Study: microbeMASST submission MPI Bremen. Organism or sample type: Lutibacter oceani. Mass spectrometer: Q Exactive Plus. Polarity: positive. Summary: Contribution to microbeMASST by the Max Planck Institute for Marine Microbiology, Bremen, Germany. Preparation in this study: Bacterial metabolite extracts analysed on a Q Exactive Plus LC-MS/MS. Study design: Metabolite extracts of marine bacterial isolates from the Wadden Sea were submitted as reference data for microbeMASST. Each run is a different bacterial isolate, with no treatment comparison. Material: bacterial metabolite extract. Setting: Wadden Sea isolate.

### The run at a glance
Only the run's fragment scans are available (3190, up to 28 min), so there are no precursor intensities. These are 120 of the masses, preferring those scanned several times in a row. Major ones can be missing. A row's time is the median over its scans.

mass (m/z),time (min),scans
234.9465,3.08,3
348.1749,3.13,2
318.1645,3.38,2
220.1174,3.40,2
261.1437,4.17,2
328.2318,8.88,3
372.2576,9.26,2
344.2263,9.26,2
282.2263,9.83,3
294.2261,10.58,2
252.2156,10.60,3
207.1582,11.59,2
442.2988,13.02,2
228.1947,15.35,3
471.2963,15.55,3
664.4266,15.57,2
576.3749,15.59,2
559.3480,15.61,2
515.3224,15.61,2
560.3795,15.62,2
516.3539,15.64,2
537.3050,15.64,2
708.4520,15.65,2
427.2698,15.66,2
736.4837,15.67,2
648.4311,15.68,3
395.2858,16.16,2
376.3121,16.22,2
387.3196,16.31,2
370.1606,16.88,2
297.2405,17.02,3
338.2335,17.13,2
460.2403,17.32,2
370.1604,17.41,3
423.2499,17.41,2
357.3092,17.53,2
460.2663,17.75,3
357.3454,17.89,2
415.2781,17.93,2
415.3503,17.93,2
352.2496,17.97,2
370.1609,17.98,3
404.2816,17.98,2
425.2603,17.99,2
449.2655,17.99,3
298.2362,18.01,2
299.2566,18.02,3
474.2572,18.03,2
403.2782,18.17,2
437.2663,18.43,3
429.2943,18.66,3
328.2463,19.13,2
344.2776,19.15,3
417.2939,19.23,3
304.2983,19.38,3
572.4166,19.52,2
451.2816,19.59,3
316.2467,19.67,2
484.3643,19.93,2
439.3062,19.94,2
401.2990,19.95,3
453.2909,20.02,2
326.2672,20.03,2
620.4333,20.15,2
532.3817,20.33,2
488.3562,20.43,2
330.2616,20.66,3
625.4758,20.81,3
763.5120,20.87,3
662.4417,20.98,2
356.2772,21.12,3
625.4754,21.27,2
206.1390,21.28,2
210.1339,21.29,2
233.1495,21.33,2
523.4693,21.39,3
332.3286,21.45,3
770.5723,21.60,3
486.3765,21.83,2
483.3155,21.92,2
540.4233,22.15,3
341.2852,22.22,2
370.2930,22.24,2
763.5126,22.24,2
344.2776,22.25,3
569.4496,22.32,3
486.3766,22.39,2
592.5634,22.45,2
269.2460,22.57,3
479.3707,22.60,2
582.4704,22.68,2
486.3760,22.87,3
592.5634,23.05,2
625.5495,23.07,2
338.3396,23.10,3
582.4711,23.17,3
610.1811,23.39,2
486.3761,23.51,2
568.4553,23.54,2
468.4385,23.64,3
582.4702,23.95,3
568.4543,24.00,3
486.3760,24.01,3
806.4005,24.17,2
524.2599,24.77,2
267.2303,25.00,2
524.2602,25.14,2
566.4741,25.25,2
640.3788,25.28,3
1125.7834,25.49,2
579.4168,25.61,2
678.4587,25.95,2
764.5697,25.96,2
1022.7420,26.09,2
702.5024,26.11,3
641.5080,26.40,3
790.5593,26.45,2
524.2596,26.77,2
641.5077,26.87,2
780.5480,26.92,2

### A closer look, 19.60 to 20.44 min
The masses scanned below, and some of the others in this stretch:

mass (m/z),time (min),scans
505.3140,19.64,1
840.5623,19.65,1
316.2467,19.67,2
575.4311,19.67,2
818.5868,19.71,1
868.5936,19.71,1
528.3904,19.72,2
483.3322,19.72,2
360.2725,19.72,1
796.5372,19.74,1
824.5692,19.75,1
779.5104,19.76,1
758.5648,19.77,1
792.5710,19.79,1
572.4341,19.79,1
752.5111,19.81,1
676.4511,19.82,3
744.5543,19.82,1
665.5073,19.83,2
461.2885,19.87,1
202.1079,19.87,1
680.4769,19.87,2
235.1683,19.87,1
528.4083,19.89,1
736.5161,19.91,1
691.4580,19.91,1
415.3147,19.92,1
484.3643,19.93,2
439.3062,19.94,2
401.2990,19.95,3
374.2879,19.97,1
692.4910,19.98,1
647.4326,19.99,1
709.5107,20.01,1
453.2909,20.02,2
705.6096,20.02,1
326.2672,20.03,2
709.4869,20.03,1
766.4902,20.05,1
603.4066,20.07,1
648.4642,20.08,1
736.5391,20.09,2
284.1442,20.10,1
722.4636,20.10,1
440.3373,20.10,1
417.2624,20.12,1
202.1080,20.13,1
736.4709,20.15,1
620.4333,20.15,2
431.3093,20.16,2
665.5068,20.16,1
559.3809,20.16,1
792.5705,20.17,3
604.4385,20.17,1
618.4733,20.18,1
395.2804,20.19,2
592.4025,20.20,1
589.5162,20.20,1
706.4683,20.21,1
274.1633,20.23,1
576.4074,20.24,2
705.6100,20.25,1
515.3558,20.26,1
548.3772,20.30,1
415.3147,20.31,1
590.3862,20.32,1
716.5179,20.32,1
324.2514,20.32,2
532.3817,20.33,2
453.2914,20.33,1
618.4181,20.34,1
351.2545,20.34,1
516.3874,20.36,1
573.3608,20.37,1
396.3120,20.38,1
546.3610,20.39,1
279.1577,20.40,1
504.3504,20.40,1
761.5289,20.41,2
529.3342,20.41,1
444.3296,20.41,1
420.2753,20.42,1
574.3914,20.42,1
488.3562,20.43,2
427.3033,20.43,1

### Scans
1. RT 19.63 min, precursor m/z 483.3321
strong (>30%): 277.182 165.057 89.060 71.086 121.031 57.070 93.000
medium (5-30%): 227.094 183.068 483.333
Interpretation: Ion formula C24H51O7S+; adduct and structure open. Another ion of the same compound would help confirm this. Confidence 0.92.

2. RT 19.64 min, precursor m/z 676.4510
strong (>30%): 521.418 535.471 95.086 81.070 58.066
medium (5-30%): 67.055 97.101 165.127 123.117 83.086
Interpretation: Candidate ion formulas, none certain: C35H67NO9P+, score 0.64. Assuming C35H67NO9P+: assigned product ions: 535.471 C34H63O4+, 521.418 C32H57O5+, 95.086 C7H11+, 81.070 C6H9+, 67.055 C5H7+, 58.066 C3H8N+. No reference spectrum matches.

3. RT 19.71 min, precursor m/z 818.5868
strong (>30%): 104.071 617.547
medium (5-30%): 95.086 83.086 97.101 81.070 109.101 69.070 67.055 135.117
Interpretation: Fragments with one fitting formula: 104.071 C4H10NO2+, 97.101 C7H13+, 95.086 C7H11+, 83.086 C6H11+, 81.070 C6H9+. Formula: undetermined. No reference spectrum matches.

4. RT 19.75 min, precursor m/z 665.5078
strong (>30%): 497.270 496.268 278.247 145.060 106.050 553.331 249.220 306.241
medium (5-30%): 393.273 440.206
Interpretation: Assigned product ions: 278.247 C18H32NO+, 145.060 C5H9N2O3+. C38H69N2O7+; most likely C38H68N2O7 as [M+H]+. No structure assigned. Confidence 0.97.
Chance of each structure for C38H68N2O7 [M+H]+: CCCCCCC=CCCCCCCCC(=O)OC(C=CCCCCCCC)CCCCCCC(=O)NCC(=O)NC(CO)C(=O)O (43%); none of these (57%)

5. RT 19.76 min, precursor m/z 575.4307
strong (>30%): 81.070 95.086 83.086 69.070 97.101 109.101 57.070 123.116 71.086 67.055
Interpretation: Ion formula probably C32H63O6S+. Another ion of the same compound would help confirm this. Confidence 0.84.

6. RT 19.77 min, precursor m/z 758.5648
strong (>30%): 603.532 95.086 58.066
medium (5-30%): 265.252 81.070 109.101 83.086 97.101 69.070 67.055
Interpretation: Fragments: 603.532 C39H71O4+, 95.086 C7H11+, 58.066 C3H8N+. C42H81NO8P+; most likely C42H80NO8P as [M+H]+. No structure assigned. Confidence 0.98. Class: Glycerophospholipids.

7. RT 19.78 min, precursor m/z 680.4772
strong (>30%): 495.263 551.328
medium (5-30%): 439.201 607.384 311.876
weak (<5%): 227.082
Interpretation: Fragments: 551.328 C34H48O4P+, 495.263 C30H40O4P+, 439.201 C26H32O4P+, 227.082 C11H16O3P+. [M+NH4]+ of C42H63O4P; best candidate, uncertain: Tris(2,4-di-tert-butylphenyl)phosphate, CC(C)(C)c1ccc(OP(=O)(Oc2ccc(C(C)(C)C)cc2C(C)(C)C)Oc2ccc(C(C)(C)C)cc2C(C)(C)C)c(C(C)(C)C)c1. Confidence 0.63.
Chance of each structure for C42H63O4P [M+NH4]+: Tris(2,4-di-tert-butylphenyl)phosphate, CC(C)(C)c1ccc(OP(=O)(Oc2ccc(C(C)(C)C)cc2C(C)(C)C)Oc2ccc(C(C)(C)C)cc2C(C)(C)C)c(C(C)(C)C)c1 (63%); none of these (37%)

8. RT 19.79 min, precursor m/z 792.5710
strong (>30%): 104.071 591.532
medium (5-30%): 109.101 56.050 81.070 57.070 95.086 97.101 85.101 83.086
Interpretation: Fragment formulas: 591.532 C38H71O4+, 109.101 C8H13+, 104.071 C4H10NO2+, 56.050 C3H6N+. Ion formula probably C42H83NO10P+. Confidence 0.51.

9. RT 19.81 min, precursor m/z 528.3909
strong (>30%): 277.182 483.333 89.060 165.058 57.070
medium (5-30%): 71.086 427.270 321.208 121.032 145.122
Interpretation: Fragments with one fitting formula: 89.060 C4H9O2+, 71.086 C5H11+, 57.070 C4H9+. Often a marker: 89.060 (polyethylene glycol unit); isomers are possible. Formula: undetermined. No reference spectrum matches.

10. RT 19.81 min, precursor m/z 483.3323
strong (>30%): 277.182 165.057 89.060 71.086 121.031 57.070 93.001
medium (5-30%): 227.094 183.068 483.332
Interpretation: Ion formula probably C24H51O7S+. Another ion of the same compound would help confirm this. Confidence 0.52.

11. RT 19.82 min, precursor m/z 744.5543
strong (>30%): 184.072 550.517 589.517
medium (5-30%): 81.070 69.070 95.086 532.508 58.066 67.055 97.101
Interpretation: Assigned product ions: 589.517 C38H69O4+, 550.517 C35H68NO3+, 184.072 C5H15NO4P+, 81.070 C6H9+. Tentatively CCCCCC=CCC=CCCCCCCCCCC(=O)OC(COC(=O)CCCCCCCCCCCCCC)COP(=O)(O)OCCNC or a related isomer (C41H78NO8P, [M+H]+). Confidence 0.52.

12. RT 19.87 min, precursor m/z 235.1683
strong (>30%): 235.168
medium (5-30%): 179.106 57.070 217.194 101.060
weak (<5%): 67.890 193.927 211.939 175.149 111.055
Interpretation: Assigned ions: 179.106 C11H15O2+, 101.060 C5H9O2+, 57.070 C4H9+. C15H23O2+; most likely C15H22O2 as [M+H]+. No structure assigned. Confidence 0.95.
Chance of each structure for C15H22O2 [M+H]+: 3,5-Ditert-butyl-4-hydroxybenzaldehyde, CC(C)(C)c1cc(C=O)cc(C(C)(C)C)c1O (41%); 3,5-Di-tert-butylsalicylaldehyde, CC(C)(C)c1cc(C=O)c(O)c(C(C)(C)C)c1 (7%); none of these (52%)

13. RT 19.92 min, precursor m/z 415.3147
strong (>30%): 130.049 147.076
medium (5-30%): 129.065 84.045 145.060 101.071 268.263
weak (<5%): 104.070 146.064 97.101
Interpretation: Fragments: 147.076 C5H11N2O3+, 130.049 C5H8NO3+, 129.065 C5H9N2O2+. C22H43N2O5+; most likely C22H42N2O5 as [M+H]+. No structure assigned. Confidence 0.98.
Chance of each structure for C22H42N2O5 [M+H]+: CCCCCCCCCCCCCCC(O)CC(=O)NC(CCC(N)=O)C(=O)O (in silico) (14%); none of these (86%)

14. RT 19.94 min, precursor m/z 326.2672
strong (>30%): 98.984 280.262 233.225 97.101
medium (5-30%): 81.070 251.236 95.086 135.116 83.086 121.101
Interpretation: Precursor loses CH2O2 to 280.262, C2H5NO2 to 251.236. Assigned product ions: 280.262 C18H34NO+, 233.225 C17H29+, 97.101 C7H13+, 81.070 C6H9+. Ion formula C19H36NO3+; adduct and structure open. Confidence 1.00.

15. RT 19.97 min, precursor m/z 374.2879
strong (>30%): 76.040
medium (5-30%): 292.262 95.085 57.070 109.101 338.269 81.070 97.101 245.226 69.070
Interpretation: Fragments: 292.262 C19H34NO+, 76.040 C2H6NO2+. Ion formula C20H40NO5+; adduct and structure open. Confidence 0.91.

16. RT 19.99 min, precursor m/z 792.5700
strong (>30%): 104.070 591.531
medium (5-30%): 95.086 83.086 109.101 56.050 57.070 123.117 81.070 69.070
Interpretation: Fragment formulas: 109.101 C8H13+, 104.070 C4H10NO2+, 95.086 C7H11+, 83.086 C6H11+, 57.070 C4H9+, 56.050 C3H6N+. Ion formula probably C42H83NO10P+. Confidence 0.51.

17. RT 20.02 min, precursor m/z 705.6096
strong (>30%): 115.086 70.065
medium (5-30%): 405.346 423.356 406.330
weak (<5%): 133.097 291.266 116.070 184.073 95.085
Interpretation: Assigned ions: 115.086 C5H11N2O+, 70.065 C4H8N+. C43H81N2O5+; most likely C43H80N2O5 as [M+H]+. No structure assigned. Confidence 0.97.
Chance of each structure for C43H80N2O5 [M+H]+: CCCCCCCCC=CCCCCCCCC(=O)OC(C=CCCCCCCCC)CCCCCCCCC(=O)NC(CCCN)C(=O)O (17%); CCCCCCCCC=CCCCCCCCC(=O)OC(CCCCCCCC=CCCCCCCCC)CC(=O)NC(CCCN)C(=O)O (in silico) (8%); CCCCCCC=CCC=CCCCCCCCCCC(=O)OC(CCCCCCCC)CCCCCCCC(=O)NC(CCCN)C(=O)O (4%); none of these (71%)

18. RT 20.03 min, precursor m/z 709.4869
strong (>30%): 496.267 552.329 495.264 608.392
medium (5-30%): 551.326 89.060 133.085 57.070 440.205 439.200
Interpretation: Fragments with one fitting formula: 89.060 C4H9O2+, 57.070 C4H9+. Often a marker: 89.060 (polyethylene glycol unit); isomers are possible. Formula: undetermined. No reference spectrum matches.

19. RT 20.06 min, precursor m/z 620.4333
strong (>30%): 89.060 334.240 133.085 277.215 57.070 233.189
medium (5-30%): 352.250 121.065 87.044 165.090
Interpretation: Fragment formulas: 277.215 C18H29O2+, 133.085 C6H13O3+, 89.060 C4H9O2+, 57.070 C4H9+. C32H62NO10+; most likely C32H58O10 as [M+NH4]+. No structure assigned. Confidence 0.95.
Chance of each structure for C32H58O10 [M+NH4]+: Igepal CA, CC(C)(C)CC(C)(C)c1ccc(OCCOCCOCCOCCOCCOCCOCCOCCOCCO)cc1 (48%); CCCCCCCCc1ccc(OCCOCCOCCOCCOCCOCCOCCOCCOCCO)cc1 (10%); none of these (42%)

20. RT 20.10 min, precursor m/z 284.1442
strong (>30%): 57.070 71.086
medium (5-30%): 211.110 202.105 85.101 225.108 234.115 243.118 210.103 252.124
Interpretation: Fragments with one fitting formula: 85.101 C6H13+, 71.086 C5H11+, 57.070 C4H9+. Candidate ion formulas, none certain: C18H22NS+, score 0.12. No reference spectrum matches.

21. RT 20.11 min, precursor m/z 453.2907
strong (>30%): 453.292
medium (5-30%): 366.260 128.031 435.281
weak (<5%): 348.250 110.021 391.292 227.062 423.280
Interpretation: Assigned product ions: 435.281 C22H40N2NaO5+, 391.292 C21H40N2NaO3+, 366.260 C19H37NNaO4+, 348.250 C19H35NNaO3+, 128.031 C3H7NNaO3+, 110.021 C3H5NNaO2+. C22H42N2NaO6+; most likely C22H42N2O6 as [M+Na]+. No structure assigned. Confidence 1.00.
Chance of each structure for C22H42N2O6 [M+Na]+: N-3-hydroxy-13-methyl-hexadecanoyl glycyl-serine, CC(C)CCCCCCCCCCCC(O)CC(=O)NCC(=O)NC(CO)C(=O)O (44%); CCCCCCCCCCCCCCC(O)CC(=O)NCC(=O)NC(CO)C(=O)O (in silico) (5%); none of these (51%)

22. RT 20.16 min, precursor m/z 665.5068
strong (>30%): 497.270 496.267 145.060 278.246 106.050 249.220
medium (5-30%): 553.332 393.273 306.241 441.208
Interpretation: Assigned product ions: 278.246 C18H32NO+, 145.060 C5H9N2O3+. C38H69N2O7+; most likely C38H68N2O7 as [M+H]+. No structure assigned. Confidence 0.96. Class: Carboxylic acids and derivatives.
Chance of each structure for C38H68N2O7 [M+H]+: CCCCCCC=CCCCCCCCC(=O)OC(C=CCCCCCCC)CCCCCCC(=O)NCC(=O)NC(CO)C(=O)O (43%); none of these (57%)

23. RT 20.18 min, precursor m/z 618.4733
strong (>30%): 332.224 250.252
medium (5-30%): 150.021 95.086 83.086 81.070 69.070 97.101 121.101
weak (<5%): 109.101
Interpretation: Assigned ions: 332.224 C17H34NO3S+, 250.252 C17H32N+, 150.021 C4H8NO3S+. Ion formula C34H68NO6S+; adduct and structure open. Confidence 0.99.

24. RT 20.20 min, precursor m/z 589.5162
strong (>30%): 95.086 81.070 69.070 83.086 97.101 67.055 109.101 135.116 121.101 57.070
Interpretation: Assigned product ions: 97.101 C7H13+, 95.086 C7H11+, 83.086 C6H11+, 81.070 C6H9+, 69.070 C5H9+, 67.055 C5H7+. Ion formula C38H69O4+; adduct and structure open. Confidence 0.99. Class: Glycerolipids.

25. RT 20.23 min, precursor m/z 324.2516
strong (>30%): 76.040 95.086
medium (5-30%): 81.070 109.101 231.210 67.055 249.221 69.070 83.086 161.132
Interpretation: Assigned product ions: 95.086 C7H11+, 76.040 C2H6NO2+. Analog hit: FA 17:2 amide of alanine | [M+H]+ | delta -14.0157 | -CH2. (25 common, 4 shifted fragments) So [M+H]+ of C19H33NO3. Suggests one CH2 fewer (demethylated form or lower homolog).

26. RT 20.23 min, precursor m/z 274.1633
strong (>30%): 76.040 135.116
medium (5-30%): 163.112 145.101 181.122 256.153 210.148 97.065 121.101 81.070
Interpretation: Fragment formulas: 256.153 C13H22NO4+, 210.148 C12H20NO2+, 181.122 C11H17O2+, 163.112 C11H15O+, 135.116 C10H15+, 76.040 C2H6NO2+. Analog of 3-hydroxydecanoyl glycine (CCCCCCCC(O)CC(=O)NCC(=O)O); mass difference +27.9949, +CO. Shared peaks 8, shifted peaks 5. Formula C13H23NO5, [M+H]+. The scaffold is a hypothesis.

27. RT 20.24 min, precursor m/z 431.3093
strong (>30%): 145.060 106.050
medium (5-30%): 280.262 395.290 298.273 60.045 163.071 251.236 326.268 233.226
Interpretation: Peaks explained: 395.290 C22H39N2O4+, 298.273 C18H36NO2+, 280.262 C18H34NO+, 145.060 C5H9N2O3+, 106.050 C3H8NO3+, 60.045 C2H6NO+. C22H43N2O6+; most likely C22H42N2O6 as [M+H]+. No structure assigned. Confidence 0.98. Class: Carboxylic acids and derivatives.

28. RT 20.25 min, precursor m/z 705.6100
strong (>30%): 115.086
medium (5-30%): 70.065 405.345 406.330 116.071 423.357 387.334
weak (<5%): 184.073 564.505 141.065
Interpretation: Assigned ions: 405.345 C25H45N2O2+, 115.086 C5H11N2O+, 70.065 C4H8N+. C43H81N2O5+; most likely C43H80N2O5 as [M+H]+. No structure assigned. Confidence 0.94. Class: Carboxylic acids and derivatives.
Chance of each structure for C43H80N2O5 [M+H]+: CCCCCCCCC=CCCCCCCCC(=O)OC(CCCCCCCC=CCCCCCCCC)CC(=O)NC(CCCN)C(=O)O (in silico) (19%); CCCCCCCCC=CCCCCCCCC(=O)OC(C=CCCCCCCCC)CCCCCCCCC(=O)NC(CCCN)C(=O)O (6%); none of these (75%)

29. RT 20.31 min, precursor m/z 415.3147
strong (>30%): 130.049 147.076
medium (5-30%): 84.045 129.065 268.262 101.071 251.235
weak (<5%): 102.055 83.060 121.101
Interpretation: Assigned ions: 147.076 C5H11N2O3+, 130.049 C5H8NO3+, 84.045 C4H6NO+. C22H43N2O5+; most likely C22H42N2O5 as [M+H]+. No structure assigned. Confidence 0.99.
Chance of each structure for C22H42N2O5 [M+H]+: CCCCCCCCCCCCCCC(O)CC(=O)NC(CCC(N)=O)C(=O)O (in silico) (14%); none of these (86%)

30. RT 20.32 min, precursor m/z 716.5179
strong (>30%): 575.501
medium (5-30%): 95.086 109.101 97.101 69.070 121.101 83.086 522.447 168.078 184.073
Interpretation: Ion formula C39H75NO8P+; adduct and structure open. Confidence 1.00. Class: Glycerophospholipids.

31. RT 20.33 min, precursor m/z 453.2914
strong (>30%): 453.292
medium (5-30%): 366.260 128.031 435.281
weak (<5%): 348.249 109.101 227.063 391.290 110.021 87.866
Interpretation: Fragment formulas: 366.260 C19H37NNaO4+, 128.031 C3H7NNaO3+. C22H42N2NaO6+; most likely C22H42N2O6 as [M+Na]+. No structure assigned. Confidence 1.00. Class: Carboxylic acids and derivatives.
Chance of each structure for C22H42N2O6 [M+Na]+: N-3-hydroxy-13-methyl-hexadecanoyl glycyl-serine, CC(C)CCCCCCCCCCCC(O)CC(=O)NCC(=O)NC(CO)C(=O)O (44%); CCCCCCCCCCCCCCC(O)CC(=O)NCC(=O)NC(CO)C(=O)O (in silico) (5%); none of these (51%)

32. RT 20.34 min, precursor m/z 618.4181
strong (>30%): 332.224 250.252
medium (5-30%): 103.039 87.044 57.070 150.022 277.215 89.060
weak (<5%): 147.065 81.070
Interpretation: Ion formula C32H60NO10+; adduct and structure open. This scan alone may not settle the call. Confidence 0.95.

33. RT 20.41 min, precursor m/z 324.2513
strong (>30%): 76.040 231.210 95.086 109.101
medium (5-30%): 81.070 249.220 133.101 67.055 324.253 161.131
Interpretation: Assigned product ions: 231.210 C17H27+, 95.086 C7H11+, 76.040 C2H6NO2+. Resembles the [M+H-H2O]+ spectrum of 3-hydroxyhexadecanoyl glycine (CCCCCCCCCCCCCC(O)CC(=O)NCC(=O)O, m/z 312.2533); the precursor differs by +C. (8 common, 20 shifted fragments) That gives C19H34NO3+.

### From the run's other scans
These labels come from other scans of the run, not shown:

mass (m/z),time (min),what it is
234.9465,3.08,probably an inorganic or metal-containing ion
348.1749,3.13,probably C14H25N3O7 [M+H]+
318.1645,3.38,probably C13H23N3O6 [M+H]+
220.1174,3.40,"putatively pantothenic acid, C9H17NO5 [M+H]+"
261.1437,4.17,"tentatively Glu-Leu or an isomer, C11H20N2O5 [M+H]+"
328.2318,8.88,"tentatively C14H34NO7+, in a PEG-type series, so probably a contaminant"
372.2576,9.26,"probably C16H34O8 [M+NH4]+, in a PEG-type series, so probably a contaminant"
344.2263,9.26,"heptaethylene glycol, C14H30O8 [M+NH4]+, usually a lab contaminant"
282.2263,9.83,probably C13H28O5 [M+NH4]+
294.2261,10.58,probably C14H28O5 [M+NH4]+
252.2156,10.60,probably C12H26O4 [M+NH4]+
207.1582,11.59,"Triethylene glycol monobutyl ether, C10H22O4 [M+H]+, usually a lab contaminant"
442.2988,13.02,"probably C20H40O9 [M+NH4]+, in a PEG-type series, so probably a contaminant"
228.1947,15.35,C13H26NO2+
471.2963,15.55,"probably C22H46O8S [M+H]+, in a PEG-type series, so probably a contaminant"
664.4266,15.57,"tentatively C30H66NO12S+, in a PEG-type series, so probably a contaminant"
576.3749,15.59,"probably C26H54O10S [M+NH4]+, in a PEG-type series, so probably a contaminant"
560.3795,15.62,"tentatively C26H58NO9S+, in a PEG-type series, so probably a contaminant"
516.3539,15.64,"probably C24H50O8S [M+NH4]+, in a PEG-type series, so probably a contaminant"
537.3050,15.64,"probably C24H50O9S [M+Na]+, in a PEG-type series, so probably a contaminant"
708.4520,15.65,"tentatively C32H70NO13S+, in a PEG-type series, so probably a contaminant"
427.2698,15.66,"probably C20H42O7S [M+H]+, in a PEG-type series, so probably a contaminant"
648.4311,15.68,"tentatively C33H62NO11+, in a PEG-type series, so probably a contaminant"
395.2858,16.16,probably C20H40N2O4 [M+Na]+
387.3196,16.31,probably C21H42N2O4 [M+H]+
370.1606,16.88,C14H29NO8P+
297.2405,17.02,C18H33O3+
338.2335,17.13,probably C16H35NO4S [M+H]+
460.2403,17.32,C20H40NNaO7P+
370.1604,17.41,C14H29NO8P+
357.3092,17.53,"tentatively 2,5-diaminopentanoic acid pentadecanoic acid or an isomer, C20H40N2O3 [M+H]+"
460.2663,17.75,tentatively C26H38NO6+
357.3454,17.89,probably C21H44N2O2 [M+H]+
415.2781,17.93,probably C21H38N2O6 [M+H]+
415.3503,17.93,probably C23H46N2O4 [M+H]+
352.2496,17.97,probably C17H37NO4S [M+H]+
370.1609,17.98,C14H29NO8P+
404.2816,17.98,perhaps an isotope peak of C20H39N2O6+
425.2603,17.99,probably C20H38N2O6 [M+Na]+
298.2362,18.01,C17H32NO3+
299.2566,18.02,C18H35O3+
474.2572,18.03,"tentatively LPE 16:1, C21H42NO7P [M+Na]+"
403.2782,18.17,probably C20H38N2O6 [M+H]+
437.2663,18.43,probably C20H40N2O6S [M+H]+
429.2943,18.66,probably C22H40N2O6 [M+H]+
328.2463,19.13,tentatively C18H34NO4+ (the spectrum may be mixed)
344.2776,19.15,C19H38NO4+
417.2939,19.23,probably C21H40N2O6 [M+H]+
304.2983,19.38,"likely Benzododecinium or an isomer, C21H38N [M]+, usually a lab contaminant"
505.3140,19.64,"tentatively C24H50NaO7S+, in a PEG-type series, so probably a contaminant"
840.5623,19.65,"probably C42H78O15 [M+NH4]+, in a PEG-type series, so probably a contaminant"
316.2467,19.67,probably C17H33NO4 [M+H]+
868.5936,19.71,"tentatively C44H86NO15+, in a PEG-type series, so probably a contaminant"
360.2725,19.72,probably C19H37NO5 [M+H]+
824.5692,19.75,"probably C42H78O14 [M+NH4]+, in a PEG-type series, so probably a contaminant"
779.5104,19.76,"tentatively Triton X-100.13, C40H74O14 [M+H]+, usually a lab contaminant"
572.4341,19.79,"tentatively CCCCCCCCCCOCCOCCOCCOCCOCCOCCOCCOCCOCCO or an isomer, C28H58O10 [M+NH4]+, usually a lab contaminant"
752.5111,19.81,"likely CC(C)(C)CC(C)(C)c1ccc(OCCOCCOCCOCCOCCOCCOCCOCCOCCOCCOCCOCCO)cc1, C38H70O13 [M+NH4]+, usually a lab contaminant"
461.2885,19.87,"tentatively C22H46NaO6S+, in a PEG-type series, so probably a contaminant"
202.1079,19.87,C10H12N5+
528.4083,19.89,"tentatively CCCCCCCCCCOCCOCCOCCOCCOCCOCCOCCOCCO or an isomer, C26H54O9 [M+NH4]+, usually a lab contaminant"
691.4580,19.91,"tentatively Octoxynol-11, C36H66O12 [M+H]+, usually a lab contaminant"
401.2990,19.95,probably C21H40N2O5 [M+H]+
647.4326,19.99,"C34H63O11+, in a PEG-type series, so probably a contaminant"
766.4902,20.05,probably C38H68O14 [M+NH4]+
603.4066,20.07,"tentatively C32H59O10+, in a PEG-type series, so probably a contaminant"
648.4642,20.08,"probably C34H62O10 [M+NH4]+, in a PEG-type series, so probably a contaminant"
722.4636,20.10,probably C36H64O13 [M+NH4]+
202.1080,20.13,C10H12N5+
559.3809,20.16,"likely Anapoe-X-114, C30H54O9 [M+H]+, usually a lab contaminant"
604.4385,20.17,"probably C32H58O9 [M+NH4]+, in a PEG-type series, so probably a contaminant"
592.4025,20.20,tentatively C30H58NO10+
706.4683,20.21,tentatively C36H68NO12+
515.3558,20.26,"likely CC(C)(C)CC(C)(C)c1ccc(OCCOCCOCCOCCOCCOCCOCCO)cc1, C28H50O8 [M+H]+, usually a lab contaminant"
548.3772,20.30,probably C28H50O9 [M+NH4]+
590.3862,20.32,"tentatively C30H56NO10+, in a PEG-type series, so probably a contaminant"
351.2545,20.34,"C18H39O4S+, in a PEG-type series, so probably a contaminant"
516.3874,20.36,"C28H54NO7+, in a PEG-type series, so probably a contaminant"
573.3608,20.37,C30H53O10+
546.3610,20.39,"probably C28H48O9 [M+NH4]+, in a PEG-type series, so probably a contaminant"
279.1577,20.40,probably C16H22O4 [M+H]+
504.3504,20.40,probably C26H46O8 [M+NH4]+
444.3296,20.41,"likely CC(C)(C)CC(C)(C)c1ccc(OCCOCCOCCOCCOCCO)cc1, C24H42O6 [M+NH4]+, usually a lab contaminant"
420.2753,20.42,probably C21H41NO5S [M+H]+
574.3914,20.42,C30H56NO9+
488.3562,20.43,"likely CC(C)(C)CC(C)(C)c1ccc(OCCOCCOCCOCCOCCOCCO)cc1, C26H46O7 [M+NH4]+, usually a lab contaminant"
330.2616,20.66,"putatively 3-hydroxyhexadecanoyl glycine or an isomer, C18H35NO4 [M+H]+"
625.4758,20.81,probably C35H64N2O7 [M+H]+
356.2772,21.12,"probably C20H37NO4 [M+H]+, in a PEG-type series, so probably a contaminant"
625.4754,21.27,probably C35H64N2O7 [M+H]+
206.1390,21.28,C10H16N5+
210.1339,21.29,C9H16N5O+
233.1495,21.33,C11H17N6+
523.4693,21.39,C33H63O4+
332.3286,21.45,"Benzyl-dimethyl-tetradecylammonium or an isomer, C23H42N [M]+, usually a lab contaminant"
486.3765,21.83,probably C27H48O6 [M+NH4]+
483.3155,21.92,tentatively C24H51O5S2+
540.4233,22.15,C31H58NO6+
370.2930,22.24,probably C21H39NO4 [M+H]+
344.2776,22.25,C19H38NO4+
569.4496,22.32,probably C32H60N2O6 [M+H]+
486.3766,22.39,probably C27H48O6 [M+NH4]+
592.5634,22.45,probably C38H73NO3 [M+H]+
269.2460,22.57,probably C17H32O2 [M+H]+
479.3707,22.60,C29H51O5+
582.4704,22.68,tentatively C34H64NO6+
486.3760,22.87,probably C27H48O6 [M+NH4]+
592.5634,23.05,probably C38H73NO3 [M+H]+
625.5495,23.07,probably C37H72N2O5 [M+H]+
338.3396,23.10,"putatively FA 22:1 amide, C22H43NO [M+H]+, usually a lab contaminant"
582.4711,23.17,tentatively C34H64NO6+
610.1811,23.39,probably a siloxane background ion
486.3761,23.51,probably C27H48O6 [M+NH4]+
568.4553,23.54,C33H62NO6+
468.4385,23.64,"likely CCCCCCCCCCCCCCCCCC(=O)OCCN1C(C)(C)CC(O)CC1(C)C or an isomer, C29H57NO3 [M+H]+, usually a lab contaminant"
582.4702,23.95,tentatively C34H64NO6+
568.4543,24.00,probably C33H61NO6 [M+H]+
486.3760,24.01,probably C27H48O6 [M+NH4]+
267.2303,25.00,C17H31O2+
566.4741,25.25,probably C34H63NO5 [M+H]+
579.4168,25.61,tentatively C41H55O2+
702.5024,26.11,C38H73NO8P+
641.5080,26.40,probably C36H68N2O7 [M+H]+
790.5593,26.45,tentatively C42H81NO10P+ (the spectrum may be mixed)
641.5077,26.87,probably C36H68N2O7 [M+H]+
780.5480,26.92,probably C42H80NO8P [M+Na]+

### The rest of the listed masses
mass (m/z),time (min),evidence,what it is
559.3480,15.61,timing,"probably [M+H]+ of the molecule that gives 576.3749 (C26H54O10S), in a PEG-type series, so probably a contaminant"
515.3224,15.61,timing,"probably [M+H]+ of the molecule that gives 537.3050 (C24H50O9S), in a PEG-type series, so probably a contaminant"
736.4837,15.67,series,"likely a PEG-type polymer or detergent, one of a series with steps of C2H4O"
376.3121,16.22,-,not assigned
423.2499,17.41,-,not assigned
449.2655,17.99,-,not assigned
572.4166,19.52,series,"likely a PEG-type polymer or detergent, one of a series with steps of C2H4O"
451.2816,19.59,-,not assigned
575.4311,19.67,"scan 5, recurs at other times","tentatively C32H63O6S+ (perhaps background, or a peak's tail)"
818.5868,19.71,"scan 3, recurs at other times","not assigned (perhaps background, or a peak's tail)"
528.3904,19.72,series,"likely a PEG-type polymer or detergent, one of a series with steps of C2H4O"
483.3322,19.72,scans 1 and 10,"probably C24H51O7S+, in a PEG-type series, so probably a contaminant"
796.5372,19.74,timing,"probably [M+NH4]+ of the molecule that gives 779.5104 (tentatively Triton X-100.13), usually a lab contaminant"
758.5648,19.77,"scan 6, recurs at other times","probably C42H80NO8P [M+H]+ (perhaps background, or a peak's tail)"
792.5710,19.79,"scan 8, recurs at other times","tentatively C42H83NO10P+ (perhaps background, or a peak's tail)"
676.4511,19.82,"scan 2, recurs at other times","not assigned (perhaps background, or a peak's tail)"
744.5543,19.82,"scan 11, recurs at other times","tentatively CCCCCC=CCC=CCCCCCCCCCC(=O)OC(COC(=O)CCCCCCCCCCCCCC)COP(=O)(O)OCCNC or an isomer, C41H78NO8P [M+H]+ (perhaps background, or a peak's tail)"
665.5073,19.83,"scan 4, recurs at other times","probably C38H68N2O7 [M+H]+ (perhaps background, or a peak's tail)"
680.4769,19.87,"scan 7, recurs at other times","tentatively Tris(2,4-di-tert-butylphenyl)phosphate, C42H63O4P [M+NH4]+, usually a lab contaminant (perhaps background, or a peak's tail)"
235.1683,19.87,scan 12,probably C15H22O2 [M+H]+
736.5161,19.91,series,"likely a PEG-type polymer or detergent, one of a series with steps of C2H4O"
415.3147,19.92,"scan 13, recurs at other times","probably C22H42N2O5 [M+H]+ (perhaps background, or a peak's tail)"
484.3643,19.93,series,"likely a PEG-type polymer or detergent, one of a series with steps of C2H4O"
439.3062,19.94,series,"likely a PEG-type polymer or detergent, one of a series with steps of C2H4O"
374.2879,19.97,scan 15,C20H40NO5+
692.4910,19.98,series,"likely a PEG-type polymer or detergent, one of a series with steps of C2H4O"
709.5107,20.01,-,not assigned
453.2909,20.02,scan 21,probably C22H42N2O6 [M+Na]+
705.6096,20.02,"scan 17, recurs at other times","probably C43H80N2O5 [M+H]+ (perhaps background, or a peak's tail)"
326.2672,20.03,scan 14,C19H36NO3+
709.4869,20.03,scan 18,not assigned
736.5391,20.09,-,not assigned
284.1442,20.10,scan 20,not assigned
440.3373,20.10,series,"likely a PEG-type polymer or detergent, one of a series with steps of C2H4O"
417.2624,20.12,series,"likely a PEG-type polymer or detergent, one of a series with steps of C2H4O"
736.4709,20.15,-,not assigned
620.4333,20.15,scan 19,"probably C32H58O10 [M+NH4]+, in a PEG-type series, so probably a contaminant"
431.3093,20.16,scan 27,probably C22H42N2O6 [M+H]+
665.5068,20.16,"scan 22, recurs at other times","probably C38H68N2O7 [M+H]+ (perhaps background, or a peak's tail)"
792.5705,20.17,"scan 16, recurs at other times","tentatively C42H83NO10P+ (perhaps background, or a peak's tail)"
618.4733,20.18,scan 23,C34H68NO6S+
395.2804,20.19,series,"likely a PEG-type polymer or detergent, one of a series with steps of C2H4O"
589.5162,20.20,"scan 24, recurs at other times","C38H69O4+ (perhaps background, or a peak's tail)"
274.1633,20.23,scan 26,probably C13H23NO5 [M+H]+
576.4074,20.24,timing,"probably [M+NH4]+ of the molecule that gives 559.3809 (likely Anapoe-X-114), usually a lab contaminant"
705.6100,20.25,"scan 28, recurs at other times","probably C43H80N2O5 [M+H]+ (perhaps background, or a peak's tail)"
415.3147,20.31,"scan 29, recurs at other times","probably C22H42N2O5 [M+H]+ (perhaps background, or a peak's tail)"
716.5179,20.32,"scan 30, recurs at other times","C39H75NO8P+ (perhaps background, or a peak's tail)"
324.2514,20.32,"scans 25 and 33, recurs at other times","probably C19H33NO3 [M+H]+ (perhaps background, or a peak's tail)"
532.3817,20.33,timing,"probably [M+NH4]+ of the molecule that gives 515.3558 (C28H50O8), usually a lab contaminant"
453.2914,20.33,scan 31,probably C22H42N2O6 [M+Na]+
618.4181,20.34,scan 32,probably C32H60NO10+
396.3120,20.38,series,"likely a PEG-type polymer or detergent, one of a series with steps of C2H4O"
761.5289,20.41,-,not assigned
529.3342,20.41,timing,"probably [M+H]+ of the molecule that gives 546.3610 (C28H48O9), in a PEG-type series, so probably a contaminant"
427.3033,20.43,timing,"probably [M+H]+ of the molecule that gives 444.3296 (likely CC(C)(C)CC(C)(C)c1ccc(OCCOCCOCCOCCOCCO)cc1), usually a lab contaminant"
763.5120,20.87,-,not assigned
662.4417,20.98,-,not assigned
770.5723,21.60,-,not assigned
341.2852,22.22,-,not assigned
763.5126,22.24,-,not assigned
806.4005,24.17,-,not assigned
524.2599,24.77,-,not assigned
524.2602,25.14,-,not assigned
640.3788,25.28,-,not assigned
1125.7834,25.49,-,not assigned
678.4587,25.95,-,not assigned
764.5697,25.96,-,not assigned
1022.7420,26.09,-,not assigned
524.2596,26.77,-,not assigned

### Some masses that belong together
- At 15.59 min, 2 masses probably come from one molecule, C26H54O10S, in a PEG-type series, so probably a contaminant: 576.3749 [M+NH4]+ and 559.3480 [M+H]+.
- At 15.64 min, 2 masses probably come from one molecule, C24H50O9S, in a PEG-type series, so probably a contaminant: 537.3050 [M+Na]+ and 515.3224 [M+H]+.
- At 19.76 min, 2 masses probably come from one molecule, tentatively Triton X-100.13 (C40H74O14), usually a lab contaminant: 779.5104 [M+H]+ and 796.5372 [M+NH4]+.
- At 20.16 min, 2 masses probably come from one molecule, likely Anapoe-X-114 (C30H54O9), usually a lab contaminant: 559.3809 [M+H]+ and 576.4074 [M+NH4]+.
- At 20.26 min, 2 masses probably come from one molecule, likely CC(C)(C)CC(C)(C)c1ccc(OCCOCCOCCOCCOCCOCCOCCO)cc1 (C28H50O8), usually a lab contaminant: 515.3558 [M+H]+ and 532.3817 [M+NH4]+.
- At 20.39 min, 2 masses probably come from one molecule, C28H48O9, in a PEG-type series, so probably a contaminant: 546.3610 [M+NH4]+ and 529.3342 [M+H]+.
- At 20.41 min, 2 masses probably come from one molecule, likely CC(C)(C)CC(C)(C)c1ccc(OCCOCCOCCOCCOCCO)cc1 (C24H42O6), usually a lab contaminant: 444.3296 [M+NH4]+ and 427.3033 [M+H]+.